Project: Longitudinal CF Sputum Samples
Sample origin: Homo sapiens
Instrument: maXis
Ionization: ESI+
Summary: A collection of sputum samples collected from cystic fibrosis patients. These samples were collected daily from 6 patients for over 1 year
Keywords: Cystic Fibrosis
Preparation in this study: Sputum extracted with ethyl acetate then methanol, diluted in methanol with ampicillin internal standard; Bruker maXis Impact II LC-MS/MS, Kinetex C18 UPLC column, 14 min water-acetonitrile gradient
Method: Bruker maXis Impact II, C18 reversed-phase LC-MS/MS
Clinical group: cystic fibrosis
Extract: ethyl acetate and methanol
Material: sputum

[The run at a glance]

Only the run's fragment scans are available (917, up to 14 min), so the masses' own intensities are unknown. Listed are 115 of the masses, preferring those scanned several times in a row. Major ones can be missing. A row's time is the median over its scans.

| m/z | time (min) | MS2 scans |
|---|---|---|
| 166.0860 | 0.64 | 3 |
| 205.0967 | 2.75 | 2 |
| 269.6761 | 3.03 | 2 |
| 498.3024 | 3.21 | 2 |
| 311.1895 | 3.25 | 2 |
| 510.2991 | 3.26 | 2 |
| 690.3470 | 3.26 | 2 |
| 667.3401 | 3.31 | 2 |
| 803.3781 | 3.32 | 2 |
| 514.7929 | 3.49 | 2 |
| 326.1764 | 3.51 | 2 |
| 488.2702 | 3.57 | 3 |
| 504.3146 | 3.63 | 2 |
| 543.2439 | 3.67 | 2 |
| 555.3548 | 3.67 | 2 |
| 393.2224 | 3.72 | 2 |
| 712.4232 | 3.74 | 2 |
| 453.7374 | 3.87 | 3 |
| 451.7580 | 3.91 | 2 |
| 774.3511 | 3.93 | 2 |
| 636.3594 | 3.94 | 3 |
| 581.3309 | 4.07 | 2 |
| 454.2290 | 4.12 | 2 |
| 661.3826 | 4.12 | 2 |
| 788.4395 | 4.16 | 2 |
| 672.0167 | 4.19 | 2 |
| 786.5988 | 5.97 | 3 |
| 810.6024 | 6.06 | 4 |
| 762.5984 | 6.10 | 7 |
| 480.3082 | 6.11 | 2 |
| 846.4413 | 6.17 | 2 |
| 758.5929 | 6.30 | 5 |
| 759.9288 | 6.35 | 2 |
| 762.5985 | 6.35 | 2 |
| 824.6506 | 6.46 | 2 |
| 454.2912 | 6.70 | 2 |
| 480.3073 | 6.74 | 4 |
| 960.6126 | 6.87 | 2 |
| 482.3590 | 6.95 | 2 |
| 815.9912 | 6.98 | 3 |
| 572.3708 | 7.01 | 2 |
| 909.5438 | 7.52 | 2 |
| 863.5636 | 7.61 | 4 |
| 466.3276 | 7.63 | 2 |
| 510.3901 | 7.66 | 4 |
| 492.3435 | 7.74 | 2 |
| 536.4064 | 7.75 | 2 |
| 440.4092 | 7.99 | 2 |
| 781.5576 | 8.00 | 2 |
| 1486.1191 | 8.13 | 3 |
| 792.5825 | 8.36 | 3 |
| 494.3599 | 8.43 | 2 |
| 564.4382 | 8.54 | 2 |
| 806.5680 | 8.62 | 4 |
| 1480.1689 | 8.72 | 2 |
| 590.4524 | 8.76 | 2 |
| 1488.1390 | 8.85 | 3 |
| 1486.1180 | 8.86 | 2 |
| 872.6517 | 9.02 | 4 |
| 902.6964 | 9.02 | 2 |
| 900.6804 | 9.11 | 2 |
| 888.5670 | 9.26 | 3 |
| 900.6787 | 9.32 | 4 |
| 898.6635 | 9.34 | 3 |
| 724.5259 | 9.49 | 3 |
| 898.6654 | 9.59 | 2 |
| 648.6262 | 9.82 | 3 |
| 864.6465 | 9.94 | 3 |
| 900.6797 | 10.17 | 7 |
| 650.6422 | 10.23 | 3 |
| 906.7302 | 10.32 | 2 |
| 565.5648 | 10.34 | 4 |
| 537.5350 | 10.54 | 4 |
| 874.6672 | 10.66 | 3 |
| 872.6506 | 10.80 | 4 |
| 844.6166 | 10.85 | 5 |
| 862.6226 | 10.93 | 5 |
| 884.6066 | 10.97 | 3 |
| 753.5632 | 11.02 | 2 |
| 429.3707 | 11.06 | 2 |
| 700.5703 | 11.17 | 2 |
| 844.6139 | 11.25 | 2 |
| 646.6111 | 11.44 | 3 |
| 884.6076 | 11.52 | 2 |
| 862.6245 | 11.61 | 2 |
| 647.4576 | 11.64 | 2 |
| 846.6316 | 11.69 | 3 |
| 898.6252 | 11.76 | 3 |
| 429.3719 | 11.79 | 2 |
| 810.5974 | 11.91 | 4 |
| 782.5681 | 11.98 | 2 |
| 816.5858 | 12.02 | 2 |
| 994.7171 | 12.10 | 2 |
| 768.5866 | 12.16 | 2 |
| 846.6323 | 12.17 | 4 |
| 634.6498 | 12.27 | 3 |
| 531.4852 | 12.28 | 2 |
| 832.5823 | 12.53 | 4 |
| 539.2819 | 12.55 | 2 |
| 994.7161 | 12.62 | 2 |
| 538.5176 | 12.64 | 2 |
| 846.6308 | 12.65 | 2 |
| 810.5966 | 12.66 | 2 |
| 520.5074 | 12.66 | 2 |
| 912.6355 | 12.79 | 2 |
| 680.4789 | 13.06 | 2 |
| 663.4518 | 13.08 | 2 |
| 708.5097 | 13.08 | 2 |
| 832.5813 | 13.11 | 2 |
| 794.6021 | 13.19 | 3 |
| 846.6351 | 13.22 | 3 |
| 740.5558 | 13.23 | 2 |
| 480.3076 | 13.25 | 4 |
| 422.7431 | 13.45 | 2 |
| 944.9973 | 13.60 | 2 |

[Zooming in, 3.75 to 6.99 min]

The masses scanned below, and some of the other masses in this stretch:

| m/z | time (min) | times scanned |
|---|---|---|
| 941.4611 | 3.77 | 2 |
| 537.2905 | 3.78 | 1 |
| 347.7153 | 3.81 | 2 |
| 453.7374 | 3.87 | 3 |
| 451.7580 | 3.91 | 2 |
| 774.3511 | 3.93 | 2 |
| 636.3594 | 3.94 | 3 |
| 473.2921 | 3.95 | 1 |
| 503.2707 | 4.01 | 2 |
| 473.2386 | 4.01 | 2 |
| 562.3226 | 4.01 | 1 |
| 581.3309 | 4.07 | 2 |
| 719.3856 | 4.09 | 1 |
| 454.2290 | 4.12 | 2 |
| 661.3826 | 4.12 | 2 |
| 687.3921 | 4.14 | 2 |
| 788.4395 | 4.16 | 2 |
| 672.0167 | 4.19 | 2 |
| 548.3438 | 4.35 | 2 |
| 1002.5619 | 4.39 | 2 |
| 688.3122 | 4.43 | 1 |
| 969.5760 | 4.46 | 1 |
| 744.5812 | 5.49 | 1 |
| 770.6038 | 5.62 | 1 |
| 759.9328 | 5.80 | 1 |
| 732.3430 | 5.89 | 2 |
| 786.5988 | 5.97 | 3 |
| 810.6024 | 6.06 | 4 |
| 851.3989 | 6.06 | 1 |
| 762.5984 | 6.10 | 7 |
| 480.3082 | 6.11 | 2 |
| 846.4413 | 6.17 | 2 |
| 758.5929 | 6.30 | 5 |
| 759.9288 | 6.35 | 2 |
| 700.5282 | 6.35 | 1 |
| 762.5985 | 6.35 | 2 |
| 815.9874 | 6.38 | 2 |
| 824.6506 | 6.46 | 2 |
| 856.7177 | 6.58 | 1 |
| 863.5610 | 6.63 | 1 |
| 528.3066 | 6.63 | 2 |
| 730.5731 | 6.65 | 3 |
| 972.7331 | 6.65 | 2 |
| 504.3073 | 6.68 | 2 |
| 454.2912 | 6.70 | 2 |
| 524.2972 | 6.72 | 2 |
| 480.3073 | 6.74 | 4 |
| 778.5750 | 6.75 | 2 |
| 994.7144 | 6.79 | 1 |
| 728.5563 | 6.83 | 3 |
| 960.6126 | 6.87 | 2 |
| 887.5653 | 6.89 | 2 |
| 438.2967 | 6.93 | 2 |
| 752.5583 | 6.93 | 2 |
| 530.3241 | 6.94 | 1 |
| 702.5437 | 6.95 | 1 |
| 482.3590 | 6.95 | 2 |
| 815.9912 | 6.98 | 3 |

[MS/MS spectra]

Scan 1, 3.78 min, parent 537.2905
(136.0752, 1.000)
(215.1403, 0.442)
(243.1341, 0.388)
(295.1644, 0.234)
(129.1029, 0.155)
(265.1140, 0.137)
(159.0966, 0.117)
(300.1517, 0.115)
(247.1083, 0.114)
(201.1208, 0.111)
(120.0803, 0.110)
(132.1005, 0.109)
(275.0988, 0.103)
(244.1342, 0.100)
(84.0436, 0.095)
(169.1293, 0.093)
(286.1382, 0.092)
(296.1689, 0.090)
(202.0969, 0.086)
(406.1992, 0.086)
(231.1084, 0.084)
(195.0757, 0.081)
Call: Ion formula probably C26H41N4O8+. Confidence 0.82.
Annotated peaks: 406.1992 C25H28NO4+; 295.1644 C15H23N2O4+; 286.1382 C12H20N3O5+; 275.0988 C9H15N4O6+; 265.1140 C8H17N4O6+; 247.1083 C13H15N2O3+; 244.1342 C15H18NO2+; 243.1341 C11H19N2O4+; 231.1084 C8H15N4O4+; 215.1403 C13H17N3+•; 202.0969 C11H12N3O+; 195.0757 C9H11N2O3+; 136.0752 C8H10NO+; 129.1029 C6H13N2O+; 120.0803 C8H10N+; 84.0436 C4H6NO+

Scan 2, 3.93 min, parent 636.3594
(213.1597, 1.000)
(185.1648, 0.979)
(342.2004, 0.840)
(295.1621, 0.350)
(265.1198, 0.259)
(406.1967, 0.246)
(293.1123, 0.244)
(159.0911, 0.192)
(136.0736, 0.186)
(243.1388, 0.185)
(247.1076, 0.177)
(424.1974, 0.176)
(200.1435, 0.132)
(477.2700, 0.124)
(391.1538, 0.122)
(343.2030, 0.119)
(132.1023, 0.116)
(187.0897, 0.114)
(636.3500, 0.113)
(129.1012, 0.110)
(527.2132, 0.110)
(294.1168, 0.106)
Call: Ion C31H50N5O9+, likely [M+H]+ of C31H49N5O9; structure open. Confidence 0.92.
Annotated peaks: 477.2700 C24H37N4O6+; 424.1974 C21H30NO8+; 406.1967 C20H28N3O6+; 342.2004 C16H28N3O5+; 293.1123 C14H17N2O5+; 265.1198 C16H15N3O+•; 247.1076 C13H15N2O3+; 243.1388 C16H19O2+; 213.1597 C11H21N2O2+; 200.1435 C14H18N+; 185.1648 C10H21N2O+; 159.0911 C10H11N2+; 132.1023 C6H14NO2+; 129.1012 C6H13N2O+

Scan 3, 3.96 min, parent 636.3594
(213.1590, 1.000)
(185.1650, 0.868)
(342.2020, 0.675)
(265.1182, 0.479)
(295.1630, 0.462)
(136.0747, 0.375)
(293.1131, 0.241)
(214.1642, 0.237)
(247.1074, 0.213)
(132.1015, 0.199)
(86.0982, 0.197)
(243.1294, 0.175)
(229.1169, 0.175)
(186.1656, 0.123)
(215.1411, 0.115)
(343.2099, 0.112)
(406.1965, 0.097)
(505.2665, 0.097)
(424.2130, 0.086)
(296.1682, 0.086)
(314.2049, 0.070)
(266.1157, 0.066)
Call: Ion C31H50N5O9+, likely [M+H]+ of C31H49N5O9; structure open. Confidence 0.99.
Annotated peaks: 406.1965 C20H28N3O6+; 342.2020 C16H28N3O5+; 293.1131 C14H17N2O5+; 265.1182 C13H17N2O4+; 247.1074 C13H15N2O3+; 243.1294 C6H19N4O6+; 229.1169 C10H17N2O4+; 213.1590 C11H21N2O2+; 185.1650 C10H21N2O+; 136.0747 C8H10NO+; 132.1015 C6H14NO2+

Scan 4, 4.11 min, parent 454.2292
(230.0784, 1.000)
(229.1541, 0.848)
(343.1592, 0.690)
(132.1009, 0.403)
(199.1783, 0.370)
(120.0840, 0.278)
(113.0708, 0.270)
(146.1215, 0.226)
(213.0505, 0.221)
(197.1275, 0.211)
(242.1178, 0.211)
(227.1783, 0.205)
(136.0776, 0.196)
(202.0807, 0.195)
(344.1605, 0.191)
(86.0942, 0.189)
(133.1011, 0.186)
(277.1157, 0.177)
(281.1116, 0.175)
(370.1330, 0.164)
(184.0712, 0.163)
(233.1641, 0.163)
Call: Formula C21H32FN5O3S ([M+H]+), rings plus double bonds: 8. No structure assigned.
Annotated peaks: 370.1330 C15H21FN5O3S+; 281.1116 C14H18FN2OS+; 277.1157 C15H18FN2S+; 230.0784 C11H10N4O2+•; 229.1541 C11H21N2O3+; 227.1783 C17H23+; 202.0807 C8H13FN3S+; 197.1275 C10H17N2O2+; 132.1009 C6H14NO2+; 120.0840 C5H14NS+; 113.0708 C5H9N2O+

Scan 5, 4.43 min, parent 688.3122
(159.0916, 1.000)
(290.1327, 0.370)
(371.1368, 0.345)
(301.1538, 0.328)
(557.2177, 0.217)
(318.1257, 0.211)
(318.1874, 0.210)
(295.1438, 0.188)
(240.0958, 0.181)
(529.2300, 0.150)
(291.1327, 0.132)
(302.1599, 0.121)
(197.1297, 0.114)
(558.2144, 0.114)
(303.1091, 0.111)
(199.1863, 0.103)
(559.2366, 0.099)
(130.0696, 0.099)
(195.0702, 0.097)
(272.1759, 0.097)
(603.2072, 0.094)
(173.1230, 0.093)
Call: Level 4: C35H39F2N9O4 | [M+H]+.
Annotated peaks: 558.2144 C28H26F2N9O2+; 199.1863 C13H24F+; 197.1297 C7H18FN2O3+

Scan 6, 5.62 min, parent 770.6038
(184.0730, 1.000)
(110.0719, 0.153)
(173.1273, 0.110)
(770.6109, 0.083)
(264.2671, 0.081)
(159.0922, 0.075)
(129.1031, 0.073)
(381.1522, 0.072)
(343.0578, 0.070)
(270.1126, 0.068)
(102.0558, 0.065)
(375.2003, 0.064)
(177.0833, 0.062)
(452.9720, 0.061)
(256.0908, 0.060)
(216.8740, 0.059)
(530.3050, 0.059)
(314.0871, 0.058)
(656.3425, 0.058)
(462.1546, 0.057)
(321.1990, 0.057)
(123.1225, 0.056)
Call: ether phosphatidylcholine; PC O-36:3; C44H84NO7P; [M+H]+.
Annotated peaks: 770.6109 C44H85NO7P+ (precursor); 270.1126 C16H16NO3+; 264.2671 C18H34N+; 102.0558 C4H8NO2+

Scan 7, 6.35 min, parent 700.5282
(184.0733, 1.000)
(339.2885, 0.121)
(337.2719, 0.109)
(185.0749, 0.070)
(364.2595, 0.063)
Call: Ion formula probably C39H75NO7P+. Confidence 0.84. Likely class: Glycerophospholipids.
Annotated peaks: 364.2595 C18H39NO4P+; 339.2885 C21H39O3+; 337.2719 C21H37O3+

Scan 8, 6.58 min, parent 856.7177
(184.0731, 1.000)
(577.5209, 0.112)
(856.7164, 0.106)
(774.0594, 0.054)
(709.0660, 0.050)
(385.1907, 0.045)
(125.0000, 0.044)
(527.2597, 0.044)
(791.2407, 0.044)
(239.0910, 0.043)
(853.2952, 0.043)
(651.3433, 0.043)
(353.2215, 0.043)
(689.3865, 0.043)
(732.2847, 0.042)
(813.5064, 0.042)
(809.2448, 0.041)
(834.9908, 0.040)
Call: ether phosphatidylcholine; PC O-42:2; C50H98NO7P; [M+H]+.
Annotated peaks: 856.7164 C50H99NO7P+ (precursor); 577.5209 C37H69O4+; 353.2215 C20H34O3P+; 125.0000 C2H6O4P+

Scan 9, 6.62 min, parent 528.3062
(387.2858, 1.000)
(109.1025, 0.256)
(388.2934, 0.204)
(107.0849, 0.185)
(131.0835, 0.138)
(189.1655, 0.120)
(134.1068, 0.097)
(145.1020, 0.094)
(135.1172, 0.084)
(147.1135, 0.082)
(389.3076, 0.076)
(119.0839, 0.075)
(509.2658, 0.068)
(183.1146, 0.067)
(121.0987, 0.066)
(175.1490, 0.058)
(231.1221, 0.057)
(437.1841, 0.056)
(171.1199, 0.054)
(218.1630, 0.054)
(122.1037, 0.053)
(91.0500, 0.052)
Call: LPE 22:5, C27H46NO7P, [M+H]+; lysophosphatidylethanolamine by its class-specific fragments. Double-bond position and branching are not determined.
Annotated peaks: 183.1146 C7H20O3P+; 135.1172 C10H15+; 107.0849 C8H11+

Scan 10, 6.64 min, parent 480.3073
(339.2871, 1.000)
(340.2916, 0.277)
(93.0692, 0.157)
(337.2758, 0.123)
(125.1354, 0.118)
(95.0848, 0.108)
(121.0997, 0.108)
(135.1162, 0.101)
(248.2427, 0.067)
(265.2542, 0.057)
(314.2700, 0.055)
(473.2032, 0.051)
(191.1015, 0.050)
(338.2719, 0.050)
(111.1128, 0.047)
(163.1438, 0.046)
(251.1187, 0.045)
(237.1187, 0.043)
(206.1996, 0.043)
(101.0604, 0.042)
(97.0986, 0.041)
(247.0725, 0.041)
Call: LPE 18:1, C23H46NO7P, [M+H]+; lysophosphatidylethanolamine by its class-specific fragments.
Annotated peaks: 339.2871 C21H39O3+; 314.2700 C18H36NO3+; 247.0725 C10H16O5P+; 135.1162 C10H15+; 101.0604 C5H9O2+; 95.0848 C7H11+; 93.0692 C7H9+

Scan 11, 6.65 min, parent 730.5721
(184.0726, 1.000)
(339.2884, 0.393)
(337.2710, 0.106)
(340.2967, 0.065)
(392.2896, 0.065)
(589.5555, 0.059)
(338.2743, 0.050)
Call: The ion is C41H81NO7P+. Confidence 1.00. Likely class: Glycerophospholipids.
Annotated peaks: 589.5555 C39H73O3+; 392.2896 C20H43NO4P+; 339.2884 C21H39O3+; 337.2710 C21H37O3+

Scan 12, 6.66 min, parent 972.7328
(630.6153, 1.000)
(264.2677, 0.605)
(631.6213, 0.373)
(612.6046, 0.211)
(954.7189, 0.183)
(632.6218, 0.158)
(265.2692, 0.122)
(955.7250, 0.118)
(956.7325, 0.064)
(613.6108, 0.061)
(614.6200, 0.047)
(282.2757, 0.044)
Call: Ion C54H102NO13+, likely [M+H]+ of C54H101NO13; structure open. Confidence 0.98. Likely class: Sphingolipids.
Annotated peaks: 955.7250 C54H101NO12+•; 954.7189 C54H100NO12+; 630.6153 C42H80NO2+; 614.6200 C42H80NO+; 612.6046 C42H78NO+; 264.2677 C18H34N+

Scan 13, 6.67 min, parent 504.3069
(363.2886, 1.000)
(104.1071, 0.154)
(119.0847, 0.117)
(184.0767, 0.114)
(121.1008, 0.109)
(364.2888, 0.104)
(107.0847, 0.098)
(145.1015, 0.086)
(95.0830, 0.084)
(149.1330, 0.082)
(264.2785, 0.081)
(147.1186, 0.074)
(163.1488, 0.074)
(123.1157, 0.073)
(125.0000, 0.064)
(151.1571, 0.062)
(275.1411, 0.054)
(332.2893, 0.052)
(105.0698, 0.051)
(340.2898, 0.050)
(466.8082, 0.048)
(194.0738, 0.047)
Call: The ion is C25H47NO7P+. Confidence 0.98. Likely class: Glycerophospholipids.
Annotated peaks: 363.2886 C23H39O3+; 163.1488 C12H19+; 149.1330 C11H17+; 145.1015 C11H13+; 125.0000 C2H6O4P+; 123.1157 C9H15+; 121.1008 C9H13+; 119.0847 C9H11+; 107.0847 C8H11+; 105.0698 C8H9+; 104.1071 C5H14NO+

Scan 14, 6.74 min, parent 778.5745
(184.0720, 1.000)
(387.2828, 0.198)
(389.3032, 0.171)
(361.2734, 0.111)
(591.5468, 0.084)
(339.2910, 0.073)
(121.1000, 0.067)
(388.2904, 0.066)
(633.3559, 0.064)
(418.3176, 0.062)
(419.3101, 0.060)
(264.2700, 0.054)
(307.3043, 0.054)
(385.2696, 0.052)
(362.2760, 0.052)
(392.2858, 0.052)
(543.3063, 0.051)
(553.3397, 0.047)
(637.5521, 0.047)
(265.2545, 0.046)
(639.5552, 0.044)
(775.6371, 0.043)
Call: Ion formula probably C45H81NO7P+. Confidence 0.75. Likely class: Glycerophospholipids.
Annotated peaks: 389.3032 C25H41O3+; 385.2696 C18H42O6P+; 361.2734 C23H37O3+; 121.1000 C9H13+

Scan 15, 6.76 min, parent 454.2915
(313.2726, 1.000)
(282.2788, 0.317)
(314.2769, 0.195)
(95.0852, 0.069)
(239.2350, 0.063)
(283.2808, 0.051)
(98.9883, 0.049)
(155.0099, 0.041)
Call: Level 3: LPE 16:0 | C21H44NO7P | [M+H]+.
Annotated peaks: 313.2726 C19H37O3+; 282.2788 C18H36NO+; 239.2350 C16H31O+; 155.0099 C3H8O5P+; 95.0852 C7H11+

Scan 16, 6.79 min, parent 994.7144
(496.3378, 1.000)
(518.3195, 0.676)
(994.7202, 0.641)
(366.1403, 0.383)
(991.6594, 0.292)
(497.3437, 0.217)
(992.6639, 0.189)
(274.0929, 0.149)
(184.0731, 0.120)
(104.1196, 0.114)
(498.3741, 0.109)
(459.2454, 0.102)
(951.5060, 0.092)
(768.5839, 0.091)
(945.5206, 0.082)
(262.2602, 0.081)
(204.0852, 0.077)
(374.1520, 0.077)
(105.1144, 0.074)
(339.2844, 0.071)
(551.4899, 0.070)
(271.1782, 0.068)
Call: Probably Hex2Cer 42:2;O2, C54H101NO13, as [M+Na]+. This ion alone may not settle the call. Confidence 0.83.
Annotated peaks: 994.7202 C54H101NNaO13+ (precursor); 768.5839 C40H82NO12+; 366.1403 C14H24NO10+; 339.2844 C19H40NaO3+; 274.0929 C11H16NO7+

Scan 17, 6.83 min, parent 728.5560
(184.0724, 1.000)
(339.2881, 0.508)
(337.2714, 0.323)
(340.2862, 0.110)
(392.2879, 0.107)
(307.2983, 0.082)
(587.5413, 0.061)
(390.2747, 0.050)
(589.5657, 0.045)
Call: The ion is C41H79NO7P+. Confidence 1.00. Likely class: Glycerophospholipids.
Annotated peaks: 587.5413 C39H71O3+; 390.2747 C20H41NO4P+; 340.2862 C20H38NO3+; 339.2881 C21H39O3+; 337.2714 C21H37O3+; 307.2983 C21H39O+

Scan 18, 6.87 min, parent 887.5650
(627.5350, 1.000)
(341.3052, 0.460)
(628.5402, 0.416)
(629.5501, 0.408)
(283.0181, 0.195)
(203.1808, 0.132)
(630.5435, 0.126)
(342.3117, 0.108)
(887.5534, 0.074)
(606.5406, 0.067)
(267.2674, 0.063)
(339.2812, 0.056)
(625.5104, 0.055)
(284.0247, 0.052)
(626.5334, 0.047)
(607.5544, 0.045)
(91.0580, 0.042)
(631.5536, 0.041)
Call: Ion C47H84O13P+, likely [M+H]+ of C47H83O13P; structure open. Confidence 0.93. Likely class: Glycerophospholipids.
Annotated peaks: 887.5534 C47H84O13P+ (precursor); 629.5501 C41H73O4+; 627.5350 C41H71O4+; 341.3052 C21H41O3+; 267.2674 C18H35O+

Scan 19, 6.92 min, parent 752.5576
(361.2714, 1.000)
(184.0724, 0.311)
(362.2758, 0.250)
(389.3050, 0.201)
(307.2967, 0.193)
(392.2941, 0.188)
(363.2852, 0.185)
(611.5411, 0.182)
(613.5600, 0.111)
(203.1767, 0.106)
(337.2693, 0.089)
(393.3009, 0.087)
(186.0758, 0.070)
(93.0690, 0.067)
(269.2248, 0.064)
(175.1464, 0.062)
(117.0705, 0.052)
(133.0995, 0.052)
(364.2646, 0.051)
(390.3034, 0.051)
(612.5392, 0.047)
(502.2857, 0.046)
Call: The ion is C43H79NO7P+. Confidence 0.99. Likely class: Glycerophospholipids.
Annotated peaks: 611.5411 C41H71O3+; 393.3009 C24H41O4+; 389.3050 C25H41O3+; 364.2646 C25H34NO+; 361.2714 C23H37O3+; 269.2248 C20H29+; 117.0705 C9H9+; 93.0690 C7H9+

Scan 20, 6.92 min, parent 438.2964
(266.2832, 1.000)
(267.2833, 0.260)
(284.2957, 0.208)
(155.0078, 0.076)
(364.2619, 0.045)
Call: [M+H]+ of C21H44NO6P. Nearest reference: LPE O-16:1; the fit is partial. (ether lysophosphatidylethanolamine).
Annotated peaks: 364.2619 C18H39NO4P+; 284.2957 C18H38NO+; 266.2832 C18H36N+

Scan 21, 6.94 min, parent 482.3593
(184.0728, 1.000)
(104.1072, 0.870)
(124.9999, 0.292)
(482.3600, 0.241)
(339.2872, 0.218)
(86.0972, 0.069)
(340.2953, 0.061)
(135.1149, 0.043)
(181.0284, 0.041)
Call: [M+H]+ of C24H52NO6P. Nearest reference: LPC O-16:0; the fit is partial. (ether lysophosphatidylcholine).
Annotated peaks: 124.9999 C2H6O4P+; 104.1072 C5H14NO+; 86.0972 C5H12N+

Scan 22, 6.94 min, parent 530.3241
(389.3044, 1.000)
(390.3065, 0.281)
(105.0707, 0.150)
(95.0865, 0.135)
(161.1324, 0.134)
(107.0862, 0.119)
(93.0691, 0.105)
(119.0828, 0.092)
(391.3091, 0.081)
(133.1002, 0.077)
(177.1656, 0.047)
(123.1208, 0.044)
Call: Level 3: LPE 22:4 | C27H48NO7P | [M+H]+.
Annotated peaks: 389.3044 C25H41O3+; 161.1324 C12H17+; 133.1002 C10H13+; 107.0862 C8H11+; 105.0707 C8H9+; 93.0691 C7H9+

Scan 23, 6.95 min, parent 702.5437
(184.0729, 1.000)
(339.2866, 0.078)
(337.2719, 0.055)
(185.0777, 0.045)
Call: The ion is C39H77NO7P+. Confidence 0.96. Likely class: Glycerophospholipids.
Annotated peaks: 339.2866 C21H39O3+; 337.2719 C21H37O3+

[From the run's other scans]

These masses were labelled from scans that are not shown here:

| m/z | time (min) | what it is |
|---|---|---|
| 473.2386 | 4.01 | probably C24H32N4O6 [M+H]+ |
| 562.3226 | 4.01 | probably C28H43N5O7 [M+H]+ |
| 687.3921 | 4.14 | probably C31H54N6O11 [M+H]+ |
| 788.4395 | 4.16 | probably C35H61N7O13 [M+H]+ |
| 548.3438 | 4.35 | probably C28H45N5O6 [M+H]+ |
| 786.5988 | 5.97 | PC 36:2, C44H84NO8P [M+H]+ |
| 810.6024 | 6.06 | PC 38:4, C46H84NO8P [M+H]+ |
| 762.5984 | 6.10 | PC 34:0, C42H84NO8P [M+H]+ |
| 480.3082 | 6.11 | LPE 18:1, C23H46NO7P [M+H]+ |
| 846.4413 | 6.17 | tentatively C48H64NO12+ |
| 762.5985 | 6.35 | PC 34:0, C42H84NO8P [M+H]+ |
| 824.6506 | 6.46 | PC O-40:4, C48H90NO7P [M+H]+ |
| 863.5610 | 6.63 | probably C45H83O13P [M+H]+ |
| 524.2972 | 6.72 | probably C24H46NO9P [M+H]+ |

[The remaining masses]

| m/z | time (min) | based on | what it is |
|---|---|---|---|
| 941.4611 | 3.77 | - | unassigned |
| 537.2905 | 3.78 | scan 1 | tentatively C26H41N4O8+ |
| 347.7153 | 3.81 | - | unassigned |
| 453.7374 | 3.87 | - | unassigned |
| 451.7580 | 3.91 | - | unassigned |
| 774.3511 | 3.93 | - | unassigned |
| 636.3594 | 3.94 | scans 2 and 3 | probably C31H49N5O9 [M+H]+ |
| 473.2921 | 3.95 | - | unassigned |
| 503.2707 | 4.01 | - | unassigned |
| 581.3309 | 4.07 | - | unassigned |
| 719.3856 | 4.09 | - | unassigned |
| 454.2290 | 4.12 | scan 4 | probably C21H32FN5O3S [M+H]+ |
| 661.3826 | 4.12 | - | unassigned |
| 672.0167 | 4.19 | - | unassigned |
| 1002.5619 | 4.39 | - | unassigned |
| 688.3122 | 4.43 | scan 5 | probably C35H39F2N9O4 [M+H]+ |
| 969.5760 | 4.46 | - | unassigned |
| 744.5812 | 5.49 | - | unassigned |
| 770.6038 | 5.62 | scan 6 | PC O-36:3, C44H84NO7P [M+H]+ |
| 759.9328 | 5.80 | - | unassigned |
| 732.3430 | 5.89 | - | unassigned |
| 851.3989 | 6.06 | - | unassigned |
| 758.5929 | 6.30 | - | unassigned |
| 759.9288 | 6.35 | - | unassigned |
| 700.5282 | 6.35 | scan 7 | tentatively C39H75NO7P+ |
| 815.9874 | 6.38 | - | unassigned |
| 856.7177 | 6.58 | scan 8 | PC O-42:2, C50H98NO7P [M+H]+ |
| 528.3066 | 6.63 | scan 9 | LPE 22:5, C27H46NO7P [M+H]+ |
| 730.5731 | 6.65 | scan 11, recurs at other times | C41H81NO7P+ (perhaps background, or a peak's tail) |
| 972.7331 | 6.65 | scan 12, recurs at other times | probably C54H101NO13 [M+H]+ (perhaps background, or a peak's tail) |
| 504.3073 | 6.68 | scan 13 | C25H47NO7P+ |
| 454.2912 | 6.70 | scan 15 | LPE 16:0, C21H44NO7P [M+H]+ |
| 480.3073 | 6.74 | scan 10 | LPE 18:1, C23H46NO7P [M+H]+ |
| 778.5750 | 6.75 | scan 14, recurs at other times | tentatively C45H81NO7P+ (perhaps background, or a peak's tail) |
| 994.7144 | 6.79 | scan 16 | likely Hex2Cer 42:2;O2, C54H101NO13 [M+Na]+ |
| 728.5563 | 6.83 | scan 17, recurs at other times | C41H79NO7P+ (perhaps background, or a peak's tail) |
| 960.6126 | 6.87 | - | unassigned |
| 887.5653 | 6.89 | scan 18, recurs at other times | probably C47H83O13P [M+H]+ (perhaps background, or a peak's tail) |
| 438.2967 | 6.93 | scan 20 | tentatively LPE O-16:1 or an isomer, C21H44NO6P [M+H]+ |
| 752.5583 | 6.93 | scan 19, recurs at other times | C43H79NO7P+ (perhaps background, or a peak's tail) |
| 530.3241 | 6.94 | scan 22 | LPE 22:4, C27H48NO7P [M+H]+ |
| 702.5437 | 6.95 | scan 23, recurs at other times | C39H77NO7P+ (perhaps background, or a peak's tail) |
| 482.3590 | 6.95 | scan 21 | tentatively LPC O-16:0 or an isomer, C24H52NO6P [M+H]+ |
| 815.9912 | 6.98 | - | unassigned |